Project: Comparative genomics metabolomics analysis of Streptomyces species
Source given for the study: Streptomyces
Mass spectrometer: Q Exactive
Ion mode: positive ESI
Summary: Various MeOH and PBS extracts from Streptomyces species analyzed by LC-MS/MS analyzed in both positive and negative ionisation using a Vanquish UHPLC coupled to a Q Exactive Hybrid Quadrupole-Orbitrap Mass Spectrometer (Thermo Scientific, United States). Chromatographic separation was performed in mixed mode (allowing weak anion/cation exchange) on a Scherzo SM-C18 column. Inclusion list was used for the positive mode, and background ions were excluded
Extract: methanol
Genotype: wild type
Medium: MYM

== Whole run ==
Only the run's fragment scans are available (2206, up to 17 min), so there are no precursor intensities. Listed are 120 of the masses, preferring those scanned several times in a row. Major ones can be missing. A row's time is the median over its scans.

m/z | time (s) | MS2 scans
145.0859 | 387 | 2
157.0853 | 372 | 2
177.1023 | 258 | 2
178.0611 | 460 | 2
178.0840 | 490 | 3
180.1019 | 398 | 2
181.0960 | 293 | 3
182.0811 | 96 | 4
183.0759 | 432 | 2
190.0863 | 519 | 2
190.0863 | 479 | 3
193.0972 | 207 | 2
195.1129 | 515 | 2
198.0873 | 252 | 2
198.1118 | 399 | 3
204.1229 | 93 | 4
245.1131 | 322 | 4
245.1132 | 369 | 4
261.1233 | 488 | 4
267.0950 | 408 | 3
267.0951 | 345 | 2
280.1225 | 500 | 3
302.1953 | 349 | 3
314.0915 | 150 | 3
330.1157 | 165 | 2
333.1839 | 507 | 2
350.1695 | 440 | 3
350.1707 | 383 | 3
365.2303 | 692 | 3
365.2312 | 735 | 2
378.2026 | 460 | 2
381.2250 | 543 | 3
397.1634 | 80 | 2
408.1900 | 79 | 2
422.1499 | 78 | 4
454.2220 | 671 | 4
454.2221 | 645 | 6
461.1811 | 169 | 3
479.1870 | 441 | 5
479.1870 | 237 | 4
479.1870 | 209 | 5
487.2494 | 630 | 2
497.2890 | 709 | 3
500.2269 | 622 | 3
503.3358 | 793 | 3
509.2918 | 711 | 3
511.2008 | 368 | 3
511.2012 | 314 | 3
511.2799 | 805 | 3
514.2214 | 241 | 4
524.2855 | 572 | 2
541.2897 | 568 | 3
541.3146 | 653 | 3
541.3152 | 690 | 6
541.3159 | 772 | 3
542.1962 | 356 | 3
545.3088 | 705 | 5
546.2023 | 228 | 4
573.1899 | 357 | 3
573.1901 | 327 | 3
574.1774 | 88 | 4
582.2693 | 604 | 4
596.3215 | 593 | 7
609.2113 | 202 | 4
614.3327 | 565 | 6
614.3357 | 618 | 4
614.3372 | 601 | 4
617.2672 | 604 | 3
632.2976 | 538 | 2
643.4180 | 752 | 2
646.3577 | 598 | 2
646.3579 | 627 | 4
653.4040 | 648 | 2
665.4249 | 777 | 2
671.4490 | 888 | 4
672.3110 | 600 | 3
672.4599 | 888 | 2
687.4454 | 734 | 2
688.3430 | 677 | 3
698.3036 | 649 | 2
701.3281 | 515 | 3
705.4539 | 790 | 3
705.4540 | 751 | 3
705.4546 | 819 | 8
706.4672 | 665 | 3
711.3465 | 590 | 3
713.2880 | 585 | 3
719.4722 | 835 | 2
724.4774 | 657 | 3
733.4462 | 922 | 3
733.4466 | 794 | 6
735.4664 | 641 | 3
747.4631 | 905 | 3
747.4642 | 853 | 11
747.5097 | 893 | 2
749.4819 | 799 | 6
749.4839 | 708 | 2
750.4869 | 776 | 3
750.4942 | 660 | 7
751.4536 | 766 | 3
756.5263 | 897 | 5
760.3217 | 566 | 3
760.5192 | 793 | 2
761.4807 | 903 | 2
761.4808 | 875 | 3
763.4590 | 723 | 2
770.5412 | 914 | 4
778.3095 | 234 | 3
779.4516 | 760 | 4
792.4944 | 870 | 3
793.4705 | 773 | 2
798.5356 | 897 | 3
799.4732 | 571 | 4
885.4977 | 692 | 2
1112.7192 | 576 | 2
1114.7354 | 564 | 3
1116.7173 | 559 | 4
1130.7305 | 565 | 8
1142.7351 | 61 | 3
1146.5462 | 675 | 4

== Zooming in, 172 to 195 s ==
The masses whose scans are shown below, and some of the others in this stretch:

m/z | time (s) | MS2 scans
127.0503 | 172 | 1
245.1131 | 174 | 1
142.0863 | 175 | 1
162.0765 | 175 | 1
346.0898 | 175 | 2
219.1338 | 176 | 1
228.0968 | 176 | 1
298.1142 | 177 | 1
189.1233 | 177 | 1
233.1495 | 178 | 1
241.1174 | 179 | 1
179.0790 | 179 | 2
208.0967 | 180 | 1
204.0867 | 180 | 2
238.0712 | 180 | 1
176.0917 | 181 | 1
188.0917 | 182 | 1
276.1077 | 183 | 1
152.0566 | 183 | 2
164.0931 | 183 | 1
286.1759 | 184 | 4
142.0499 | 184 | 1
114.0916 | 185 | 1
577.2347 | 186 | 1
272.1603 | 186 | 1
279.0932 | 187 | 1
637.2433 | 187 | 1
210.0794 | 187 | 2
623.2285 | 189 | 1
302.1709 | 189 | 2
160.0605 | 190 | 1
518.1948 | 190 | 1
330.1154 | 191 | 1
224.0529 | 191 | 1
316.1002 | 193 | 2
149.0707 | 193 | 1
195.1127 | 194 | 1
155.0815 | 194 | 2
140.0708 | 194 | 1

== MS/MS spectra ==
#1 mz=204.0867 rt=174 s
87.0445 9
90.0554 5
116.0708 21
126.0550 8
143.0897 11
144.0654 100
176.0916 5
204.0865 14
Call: The ion is C8H14NO5+. Confidence 1.00.
Peaks: 87.0445 = C4H7O2+ loss of C4H7NO3; 90.0554 = C3H8NO2+ loss of C5H6O3; 116.0708 = C5H10NO2+ loss of C3H4O3; 126.0550 = C6H8NO2+ loss of C2H6O3; 144.0654 = C6H10NO3+ loss of C2H4O2; 176.0916 = C7H14NO4+ loss of CO; 204.0865 = C8H14NO5+ (precursor)

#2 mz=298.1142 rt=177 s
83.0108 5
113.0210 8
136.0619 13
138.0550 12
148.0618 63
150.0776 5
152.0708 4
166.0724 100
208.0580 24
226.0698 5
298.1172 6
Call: The ion is C11H16N5O5+. Confidence 0.99. Likely class: Purine nucleosides.
Peaks: 136.0619 = C5H6N5+ loss of C6H10O5; 138.0550 = C7H8NO2+ loss of C4H8N4O3; 148.0618 = C6H6N5+ loss of C5H10O5; 150.0776 = C6H8N5+ loss of C5H8O5; 152.0708 = C8H10NO2+ loss of C3H6N4O3; 166.0724 = C6H8N5O+ loss of C5H8O4; 298.1172 = C11H16N5O5+ (precursor)

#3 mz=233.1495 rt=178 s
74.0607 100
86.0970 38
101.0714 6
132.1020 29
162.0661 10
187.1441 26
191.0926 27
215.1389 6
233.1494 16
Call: Likely formula C10H20N2O4 ([M+H]+, ion C10H21N2O4+). Confidence 0.96. Likely class: Carboxylic acids and derivatives.
Peaks: 74.0607 = C3H8NO+ loss of C7H13NO3; 86.0970 = C5H12N+ loss of C5H9NO4; 101.0714 = C4H9N2O+ loss of C6H12O3; 132.1020 = C6H14NO2+ loss of C4H7NO2; 187.1441 = C9H19N2O2+ loss of CH2O2; 215.1389 = C10H19N2O3+ loss of H2O; 233.1494 = C10H21N2O4+ (precursor)

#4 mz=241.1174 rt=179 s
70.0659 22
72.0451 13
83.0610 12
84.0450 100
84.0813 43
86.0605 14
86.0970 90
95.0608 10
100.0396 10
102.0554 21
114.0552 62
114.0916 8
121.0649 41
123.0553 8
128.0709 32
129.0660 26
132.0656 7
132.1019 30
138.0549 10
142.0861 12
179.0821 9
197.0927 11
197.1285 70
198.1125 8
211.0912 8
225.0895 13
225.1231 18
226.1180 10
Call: Ion formula probably C11H17N2O4+. Confidence 0.56.
Peaks: 70.0659 = C4H8N+ loss of C7H9NO4; 72.0451 = C3H6NO+ loss of C8H11NO3; 83.0610 = C4H7N2+ loss of C7H10O4; 84.0450 = C4H6NO+ loss of C7H11NO3; 84.0813 = C5H10N+ loss of C6H7NO4; 86.0605 = C4H8NO+ loss of C7H9NO3; 86.0970 = C5H12N+ loss of C6H5NO4; 95.0608 = C5H7N2+ loss of C6H10O4; 100.0396 = C4H6NO2+ loss of C7H11NO2; 102.0554 = C4H8NO2+ loss of C7H9NO2; 114.0552 = C5H8NO2+ loss of C6H9NO2; 114.0916 = C6H12NO+ loss of C5H5NO3; 121.0649 = C8H9O+ loss of C3H8N2O3; 123.0553 = C6H7N2O+ loss of C5H10O3; 128.0709 = C6H10NO2+ loss of C5H7NO2; 129.0660 = C5H9N2O2+ loss of C6H8O2; 132.0656 = C5H10NO3+ loss of C6H7NO; 132.1019 = C6H14NO2+ loss of C5H3NO2; 138.0549 = C7H8NO2+ loss of C4H9NO2; 142.0861 = C7H12NO2+ loss of C4H5NO2; 179.0821 = C9H11N2O2+ loss of C2H6O2; 197.0927 = C9H13N2O3+ loss of C2H4O; 197.1285 = C10H17N2O2+ loss of CO2; 198.1125 = C10H16NO3+ loss of HNCO

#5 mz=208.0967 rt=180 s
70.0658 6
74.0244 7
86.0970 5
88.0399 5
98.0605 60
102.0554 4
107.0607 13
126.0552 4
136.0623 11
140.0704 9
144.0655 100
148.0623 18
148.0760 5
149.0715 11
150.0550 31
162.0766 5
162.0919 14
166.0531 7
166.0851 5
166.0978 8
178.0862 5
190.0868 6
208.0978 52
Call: Likely formula C11H13NO3 ([M+H]+, ion C11H14NO3+). Confidence 0.81.
Peaks: 70.0658 = C4H8N+ loss of C7H6O3; 74.0244 = C2H4NO2+ loss of C9H10O; 88.0399 = C3H6NO2+ loss of C8H8O; 98.0605 = C5H8NO+ loss of C6H6O2; 102.0554 = C4H8NO2+ loss of C7H6O; 126.0552 = C6H8NO2+ loss of C5H6O; 140.0704 = C7H10NO2+ loss of C4H4O; 144.0655 = C6H10NO3+ loss of C5H4; 148.0760 = C9H10NO+ loss of C2H4O2; 150.0550 = C8H8NO2+ loss of C3H6O; 162.0919 = C10H12NO+ loss of CH2O2; 178.0862 = C10H12NO2+ loss of CH2O; 190.0868 = C11H12NO2+ loss of H2O; 208.0978 = C11H14NO3+ (precursor)

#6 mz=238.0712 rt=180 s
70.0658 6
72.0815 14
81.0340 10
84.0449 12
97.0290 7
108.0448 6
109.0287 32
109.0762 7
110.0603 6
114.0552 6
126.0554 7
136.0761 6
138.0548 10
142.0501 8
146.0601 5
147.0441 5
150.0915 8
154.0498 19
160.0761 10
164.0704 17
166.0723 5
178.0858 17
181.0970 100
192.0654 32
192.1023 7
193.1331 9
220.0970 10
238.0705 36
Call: Likely formula C11H11NO5 ([M+H]+, ion C11H12NO5+). A better scan would help confirm this. Confidence 0.71.
Peaks: 70.0658 = C4H8N+ loss of C7H4O5; 81.0340 = C5H5O+ loss of C6H7NO4; 84.0449 = C4H6NO+ loss of C7H6O4; 97.0290 = C5H5O2+ loss of C6H7NO3; 108.0448 = C6H6NO+ loss of C5H6O4; 109.0287 = C6H5O2+ loss of C5H7NO3; 110.0603 = C6H8NO+ loss of C5H4O4; 114.0552 = C5H8NO2+ loss of C6H4O3; 126.0554 = C6H8NO2+ loss of C5H4O3; 136.0761 = C8H10NO+ loss of C3H2O4; 138.0548 = C7H8NO2+ loss of C4H4O3; 142.0501 = C6H8NO3+ loss of C5H4O2; 146.0601 = C9H8NO+ loss of C2H4O4; 147.0441 = C9H7O2+ loss of C2H5NO3; 150.0915 = C9H12NO+ loss of C2O4; 154.0498 = C7H8NO3+ loss of C4H4O2; 160.0761 = C10H10NO+ loss of CH2O4; 164.0704 = C9H10NO2+ loss of C2H2O3; 192.0654 = C10H10NO3+ loss of CH2O2; 238.0705 = C11H12NO5+ (precursor)

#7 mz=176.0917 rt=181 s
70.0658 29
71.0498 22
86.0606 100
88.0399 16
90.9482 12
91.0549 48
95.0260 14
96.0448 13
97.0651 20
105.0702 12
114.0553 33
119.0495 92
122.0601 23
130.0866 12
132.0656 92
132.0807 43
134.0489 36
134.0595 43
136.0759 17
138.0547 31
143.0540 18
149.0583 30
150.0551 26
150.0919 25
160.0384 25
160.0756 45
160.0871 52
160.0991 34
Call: Likely formula C7H13NO4 ([M+H]+, ion C7H14NO4+). Much of the strong signal is not assigned to this ion.

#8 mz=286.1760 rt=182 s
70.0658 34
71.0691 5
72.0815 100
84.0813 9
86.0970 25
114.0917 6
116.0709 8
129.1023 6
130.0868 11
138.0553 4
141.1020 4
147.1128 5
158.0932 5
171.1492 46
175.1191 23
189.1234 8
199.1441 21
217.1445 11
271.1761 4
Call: Likely formula C13H23N3O4 ([M+H]+, ion C13H24N3O4+). Confidence 0.96.
Peaks: 70.0658 = C4H8N+; 72.0815 = C4H10N+; 84.0813 = C5H10N+; 86.0970 = C5H12N+; 114.0917 = C6H12NO+ loss of C7H12N2O3; 116.0709 = C5H10NO2+ loss of C8H14N2O2; 129.1023 = C6H13N2O+ loss of C7H11NO3; 130.0868 = C6H12NO2+ loss of C7H12N2O2; 138.0553 = C7H8NO2+ loss of C6H16N2O2; 141.1020 = C7H13N2O+ loss of C6H11NO3; 147.1128 = C6H15N2O2+ loss of C7H9NO2; 158.0932 = C6H12N3O2+ loss of C7H12O2; 171.1492 = C9H19N2O+ loss of C4H5NO3; 189.1234 = C8H17N2O3+ loss of C5H7NO; 199.1441 = C10H19N2O2+ loss of C3H5NO2; 217.1445 = C11H21O4+ loss of C2H3N3

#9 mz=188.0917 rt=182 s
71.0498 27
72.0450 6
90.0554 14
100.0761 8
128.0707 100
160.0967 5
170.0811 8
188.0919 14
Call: The ion is C8H14NO4+. Confidence 1.00.
Peaks: 71.0498 = C4H7O+ loss of C4H7NO3; 72.0450 = C3H6NO+ loss of C5H8O3; 90.0554 = C3H8NO2+ loss of C5H6O2; 100.0761 = C5H10NO+ loss of C3H4O3; 128.0707 = C6H10NO2+ loss of C2H4O2; 160.0967 = C7H14NO3+ loss of CO; 170.0811 = C8H12NO3+ loss of H2O; 188.0919 = C8H14NO4+ (precursor)

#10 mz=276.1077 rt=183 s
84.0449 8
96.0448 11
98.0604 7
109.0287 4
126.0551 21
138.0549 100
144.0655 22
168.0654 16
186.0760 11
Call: The ion is C11H18NO7+. Confidence 1.00.
Peaks: 84.0449 = C4H6NO+ loss of C7H12O6; 96.0448 = C5H6NO+ loss of C6H12O6; 98.0604 = C5H8NO+ loss of C6H10O6; 109.0287 = C6H5O2+ loss of C5H13NO5; 126.0551 = C6H8NO2+ loss of C5H10O5; 138.0549 = C7H8NO2+ loss of C4H10O5; 144.0655 = C6H10NO3+ loss of C5H8O4; 168.0654 = C8H10NO3+ loss of C3H8O4; 186.0760 = C8H12NO4+ loss of C3H6O3

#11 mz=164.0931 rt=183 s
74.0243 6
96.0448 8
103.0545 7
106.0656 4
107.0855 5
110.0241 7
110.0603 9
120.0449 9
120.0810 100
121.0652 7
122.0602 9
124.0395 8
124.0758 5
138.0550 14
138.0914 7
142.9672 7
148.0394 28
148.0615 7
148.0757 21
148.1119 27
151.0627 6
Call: Small ions: 148.0615 C6H6N5+, 122.0602 C7H8NO+, 121.0652 C8H9O+, 120.0810 C8H10N+, 110.0603 C6H8NO+, 107.0855 C8H11+, 103.0545 C8H7+, 96.0448 C5H6NO+. Often a marker: 120.0810 (phenylalanine immonium); isomers are possible.

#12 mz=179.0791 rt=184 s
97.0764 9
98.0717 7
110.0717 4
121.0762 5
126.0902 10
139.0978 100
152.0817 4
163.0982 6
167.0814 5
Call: The ion is C7H12N2NaO2+. Another ion of the same compound would help confirm this. Much of the strong signal is not assigned to this ion.

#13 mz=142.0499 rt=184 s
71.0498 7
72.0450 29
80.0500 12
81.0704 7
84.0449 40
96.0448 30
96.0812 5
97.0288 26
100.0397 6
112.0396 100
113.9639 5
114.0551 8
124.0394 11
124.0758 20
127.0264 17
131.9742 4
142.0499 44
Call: The ion is C6H8NO3+. Confidence 0.98.
Peaks: 71.0498 = C4H7O+ loss of C2HNO2; 72.0450 = C3H6NO+ loss of C3H2O2; 80.0500 = C5H6N+ loss of CH2O3; 84.0449 = C4H6NO+ loss of C2H2O2; 96.0448 = C5H6NO+ loss of CH2O2; 97.0288 = C5H5O2+ loss of CH3NO; 100.0397 = C4H6NO2+ loss of C2H2O; 112.0396 = C5H6NO2+ loss of CH2O; 114.0551 = C5H8NO2+ loss of CO; 124.0394 = C6H6NO2+ loss of H2O; 127.0264 = C5H5NO3+•; 142.0499 = C6H8NO3+ (precursor)

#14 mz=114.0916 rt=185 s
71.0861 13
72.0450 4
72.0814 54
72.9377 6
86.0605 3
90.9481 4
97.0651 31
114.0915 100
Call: The ion is C6H12NO+. Confidence 0.95.
Peaks: 71.0861 = C5H11+ loss of HNCO; 72.0450 = C3H6NO+ loss of C3H6; 72.0814 = C4H10N+ loss of C2H2O; 86.0605 = C4H8NO+ loss of C2H4; 97.0651 = C6H9O+ loss of NH3; 114.0915 = C6H12NO+ (precursor)

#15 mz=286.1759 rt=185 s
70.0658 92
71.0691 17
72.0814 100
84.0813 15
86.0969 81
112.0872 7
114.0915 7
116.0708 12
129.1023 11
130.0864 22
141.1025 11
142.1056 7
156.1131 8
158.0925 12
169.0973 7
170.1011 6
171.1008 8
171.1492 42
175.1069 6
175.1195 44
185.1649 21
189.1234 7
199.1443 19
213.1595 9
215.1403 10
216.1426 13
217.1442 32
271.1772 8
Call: Likely formula C13H23N3O4 ([M+H]+, ion C13H24N3O4+). Confidence 0.96.
Peaks: 70.0658 = C4H8N+; 72.0814 = C4H10N+; 84.0813 = C5H10N+; 86.0969 = C5H12N+; 112.0872 = C5H10N3+ loss of C8H14O4; 114.0915 = C6H12NO+ loss of C7H12N2O3; 116.0708 = C5H10NO2+ loss of C8H14N2O2; 129.1023 = C6H13N2O+ loss of C7H11NO3; 130.0864 = C6H12NO2+ loss of C7H12N2O2; 141.1025 = C7H13N2O+ loss of C6H11NO3; 156.1131 = C7H14N3O+ loss of C6H10O3; 158.0925 = C6H12N3O2+ loss of C7H12O2; 169.0973 = C8H13N2O2+ loss of C5H11NO2; 171.1492 = C9H19N2O+ loss of C4H5NO3; 175.1069 = C7H15N2O3+ loss of C6H9NO; 185.1649 = C10H21N2O+ loss of C3H3NO3; 189.1234 = C8H17N2O3+ loss of C5H7NO; 199.1443 = C10H19N2O2+ loss of C3H5NO2; 213.1595 = C11H21N2O2+ loss of C2H3NO2; 217.1442 = C11H21O4+ loss of C2H3N3

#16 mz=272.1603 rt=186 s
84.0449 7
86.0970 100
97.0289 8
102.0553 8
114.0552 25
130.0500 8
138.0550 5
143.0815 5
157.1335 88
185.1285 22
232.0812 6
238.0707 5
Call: Ion formula probably C12H22N3O4+. Another ion of the same compound would help confirm this. Confidence 0.89.
Peaks: 84.0449 = C4H6NO+ loss of C8H16N2O3; 86.0970 = C5H12N+ loss of C7H10N2O4; 97.0289 = C5H5O2+ loss of C7H17N3O2; 102.0553 = C4H8NO2+ loss of C8H14N2O2; 114.0552 = C5H8NO2+ loss of C7H14N2O2; 130.0500 = C5H8NO3+ loss of C7H14N2O; 138.0550 = C7H8NO2+ loss of C5H14N2O2; 143.0815 = C6H11N2O2+ loss of C6H11NO2; 157.1335 = C8H17N2O+ loss of C4H5NO3; 185.1285 = C9H17N2O2+ loss of C3H5NO2

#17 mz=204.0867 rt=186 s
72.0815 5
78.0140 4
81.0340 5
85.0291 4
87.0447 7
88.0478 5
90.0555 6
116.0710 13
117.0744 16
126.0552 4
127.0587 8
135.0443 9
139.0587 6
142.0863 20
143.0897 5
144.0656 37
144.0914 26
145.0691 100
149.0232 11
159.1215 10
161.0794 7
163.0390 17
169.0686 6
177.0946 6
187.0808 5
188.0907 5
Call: Likely formula C8H13NO5 ([M+H]+, ion C8H14NO5+). Much of the strong signal is not assigned to this ion.

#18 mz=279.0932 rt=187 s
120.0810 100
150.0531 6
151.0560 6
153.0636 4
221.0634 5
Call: Small ions: 120.0810 C8H10N+. Often a marker: 120.0810 (phenylalanine immonium); isomers are possible. Tentative formulas, best first: C8H15N4O7+, score 0.20.

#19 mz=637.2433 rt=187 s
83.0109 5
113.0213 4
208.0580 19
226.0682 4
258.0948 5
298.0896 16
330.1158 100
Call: The ion is C24H42N2NaO16+. Confidence 0.96.
Peaks: 83.0109 = C2H4NaO2+; 113.0213 = C3H6NaO3+; 208.0580 = C8H11NNaO4+; 226.0682 = C8H13NNaO5+; 258.0948 = C9H17NNaO6+; 298.0896 = C11H17NNaO7+; 330.1158 = C12H21NNaO8+

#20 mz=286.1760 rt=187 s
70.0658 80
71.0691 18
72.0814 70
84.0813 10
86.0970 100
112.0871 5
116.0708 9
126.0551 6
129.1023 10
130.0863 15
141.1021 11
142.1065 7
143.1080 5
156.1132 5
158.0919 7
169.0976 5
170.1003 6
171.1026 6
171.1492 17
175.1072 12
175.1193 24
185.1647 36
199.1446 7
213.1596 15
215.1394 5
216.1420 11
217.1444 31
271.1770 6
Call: Likely formula C13H23N3O4 ([M+H]+, ion C13H24N3O4+). Confidence 0.94.
Peaks: 70.0658 = C4H8N+; 72.0814 = C4H10N+; 84.0813 = C5H10N+; 86.0970 = C5H12N+; 112.0871 = C5H10N3+ loss of C8H14O4; 116.0708 = C5H10NO2+ loss of C8H14N2O2; 126.0551 = C6H8NO2+ loss of C7H16N2O2; 129.1023 = C6H13N2O+ loss of C7H11NO3; 130.0863 = C6H12NO2+ loss of C7H12N2O2; 141.1021 = C7H13N2O+ loss of C6H11NO3; 156.1132 = C7H14N3O+ loss of C6H10O3; 158.0919 = C6H12N3O2+ loss of C7H12O2; 169.0976 = C8H13N2O2+ loss of C5H11NO2; 171.1026 = C9H15O3+ loss of C4H9N3O; 171.1492 = C9H19N2O+ loss of C4H5NO3; 175.1072 = C7H15N2O3+ loss of C6H9NO; 185.1647 = C10H21N2O+ loss of C3H3NO3; 199.1446 = C10H19N2O2+ loss of C3H5NO2; 213.1596 = C11H21N2O2+ loss of C2H3NO2; 215.1394 = C10H19N2O3+ loss of C3H5NO; 217.1444 = C11H21O4+ loss of C2H3N3

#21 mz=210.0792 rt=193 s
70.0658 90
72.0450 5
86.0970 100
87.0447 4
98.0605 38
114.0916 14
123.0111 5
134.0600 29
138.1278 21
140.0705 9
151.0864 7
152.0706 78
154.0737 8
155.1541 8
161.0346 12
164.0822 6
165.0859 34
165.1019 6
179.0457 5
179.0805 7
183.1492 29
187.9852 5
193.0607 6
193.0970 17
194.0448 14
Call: Ion formula probably C7H16NO4S+. Confidence 0.53.
Candidates for C7H15NO4S [M+H]+, with the chance of each: 0.17 3[N-Morpholino]propane sulfonic acid, O=S(=O)(O)CCCN1CCOCC1; 0.83 something else
Peaks: 70.0658 = C4H8N+ loss of C3H8O4S; 72.0450 = C3H6NO+ loss of C4H10O3S; 86.0970 = C5H12N+ loss of C2H4O4S; 87.0447 = C4H7O2+ loss of C3H9NO2S; 98.0605 = C5H8NO+; 114.0916 = C6H12NO+ loss of CH4O3S; 123.0111 = C3H7O3S+ loss of C4H9NO; 140.0705 = C7H10NO2+

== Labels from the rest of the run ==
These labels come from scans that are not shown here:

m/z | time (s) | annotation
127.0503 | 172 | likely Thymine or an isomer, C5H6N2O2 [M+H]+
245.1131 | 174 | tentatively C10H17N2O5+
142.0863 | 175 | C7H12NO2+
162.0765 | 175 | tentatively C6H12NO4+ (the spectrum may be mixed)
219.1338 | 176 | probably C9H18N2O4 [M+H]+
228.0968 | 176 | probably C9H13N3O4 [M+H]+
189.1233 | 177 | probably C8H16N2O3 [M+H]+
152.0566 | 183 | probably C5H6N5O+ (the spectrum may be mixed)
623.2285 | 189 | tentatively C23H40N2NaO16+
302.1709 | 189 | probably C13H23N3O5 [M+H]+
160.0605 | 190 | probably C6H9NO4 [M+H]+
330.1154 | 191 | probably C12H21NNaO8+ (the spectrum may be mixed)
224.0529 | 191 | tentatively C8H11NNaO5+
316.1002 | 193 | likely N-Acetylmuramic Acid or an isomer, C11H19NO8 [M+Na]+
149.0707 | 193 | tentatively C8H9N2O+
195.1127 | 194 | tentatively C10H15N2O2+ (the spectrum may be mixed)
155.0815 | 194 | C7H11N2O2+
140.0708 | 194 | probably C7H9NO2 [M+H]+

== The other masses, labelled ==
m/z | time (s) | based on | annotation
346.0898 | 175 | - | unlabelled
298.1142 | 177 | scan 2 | C11H16N5O5+
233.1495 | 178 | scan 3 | probably C10H20N2O4 [M+H]+
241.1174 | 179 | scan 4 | tentatively C11H17N2O4+
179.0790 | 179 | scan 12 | probably C7H12N2NaO2+ (the spectrum may be mixed)
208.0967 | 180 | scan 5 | probably C11H13NO3 [M+H]+
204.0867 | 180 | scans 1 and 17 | probably C8H13NO5 [M+H]+ (the spectrum may be mixed)
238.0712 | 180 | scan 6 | probably C11H11NO5 [M+H]+
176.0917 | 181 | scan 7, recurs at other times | probably C7H13NO4 [M+H]+ (the spectrum may be mixed) (perhaps background, or a peak's tail)
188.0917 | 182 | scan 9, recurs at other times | C8H14NO4+ (perhaps background, or a peak's tail)
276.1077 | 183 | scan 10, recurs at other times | C11H18NO7+ (perhaps background, or a peak's tail)
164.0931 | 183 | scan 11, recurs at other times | unlabelled (perhaps background, or a peak's tail)
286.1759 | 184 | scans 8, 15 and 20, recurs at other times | probably C13H23N3O4 [M+H]+ (perhaps background, or a peak's tail)
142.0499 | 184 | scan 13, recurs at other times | C6H8NO3+ (perhaps background, or a peak's tail)
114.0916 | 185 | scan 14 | C6H12NO+
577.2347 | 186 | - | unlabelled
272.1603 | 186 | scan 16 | tentatively C12H22N3O4+
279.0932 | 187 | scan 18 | unlabelled
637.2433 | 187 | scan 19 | C24H42N2NaO16+
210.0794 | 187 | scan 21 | tentatively C7H16NO4S+
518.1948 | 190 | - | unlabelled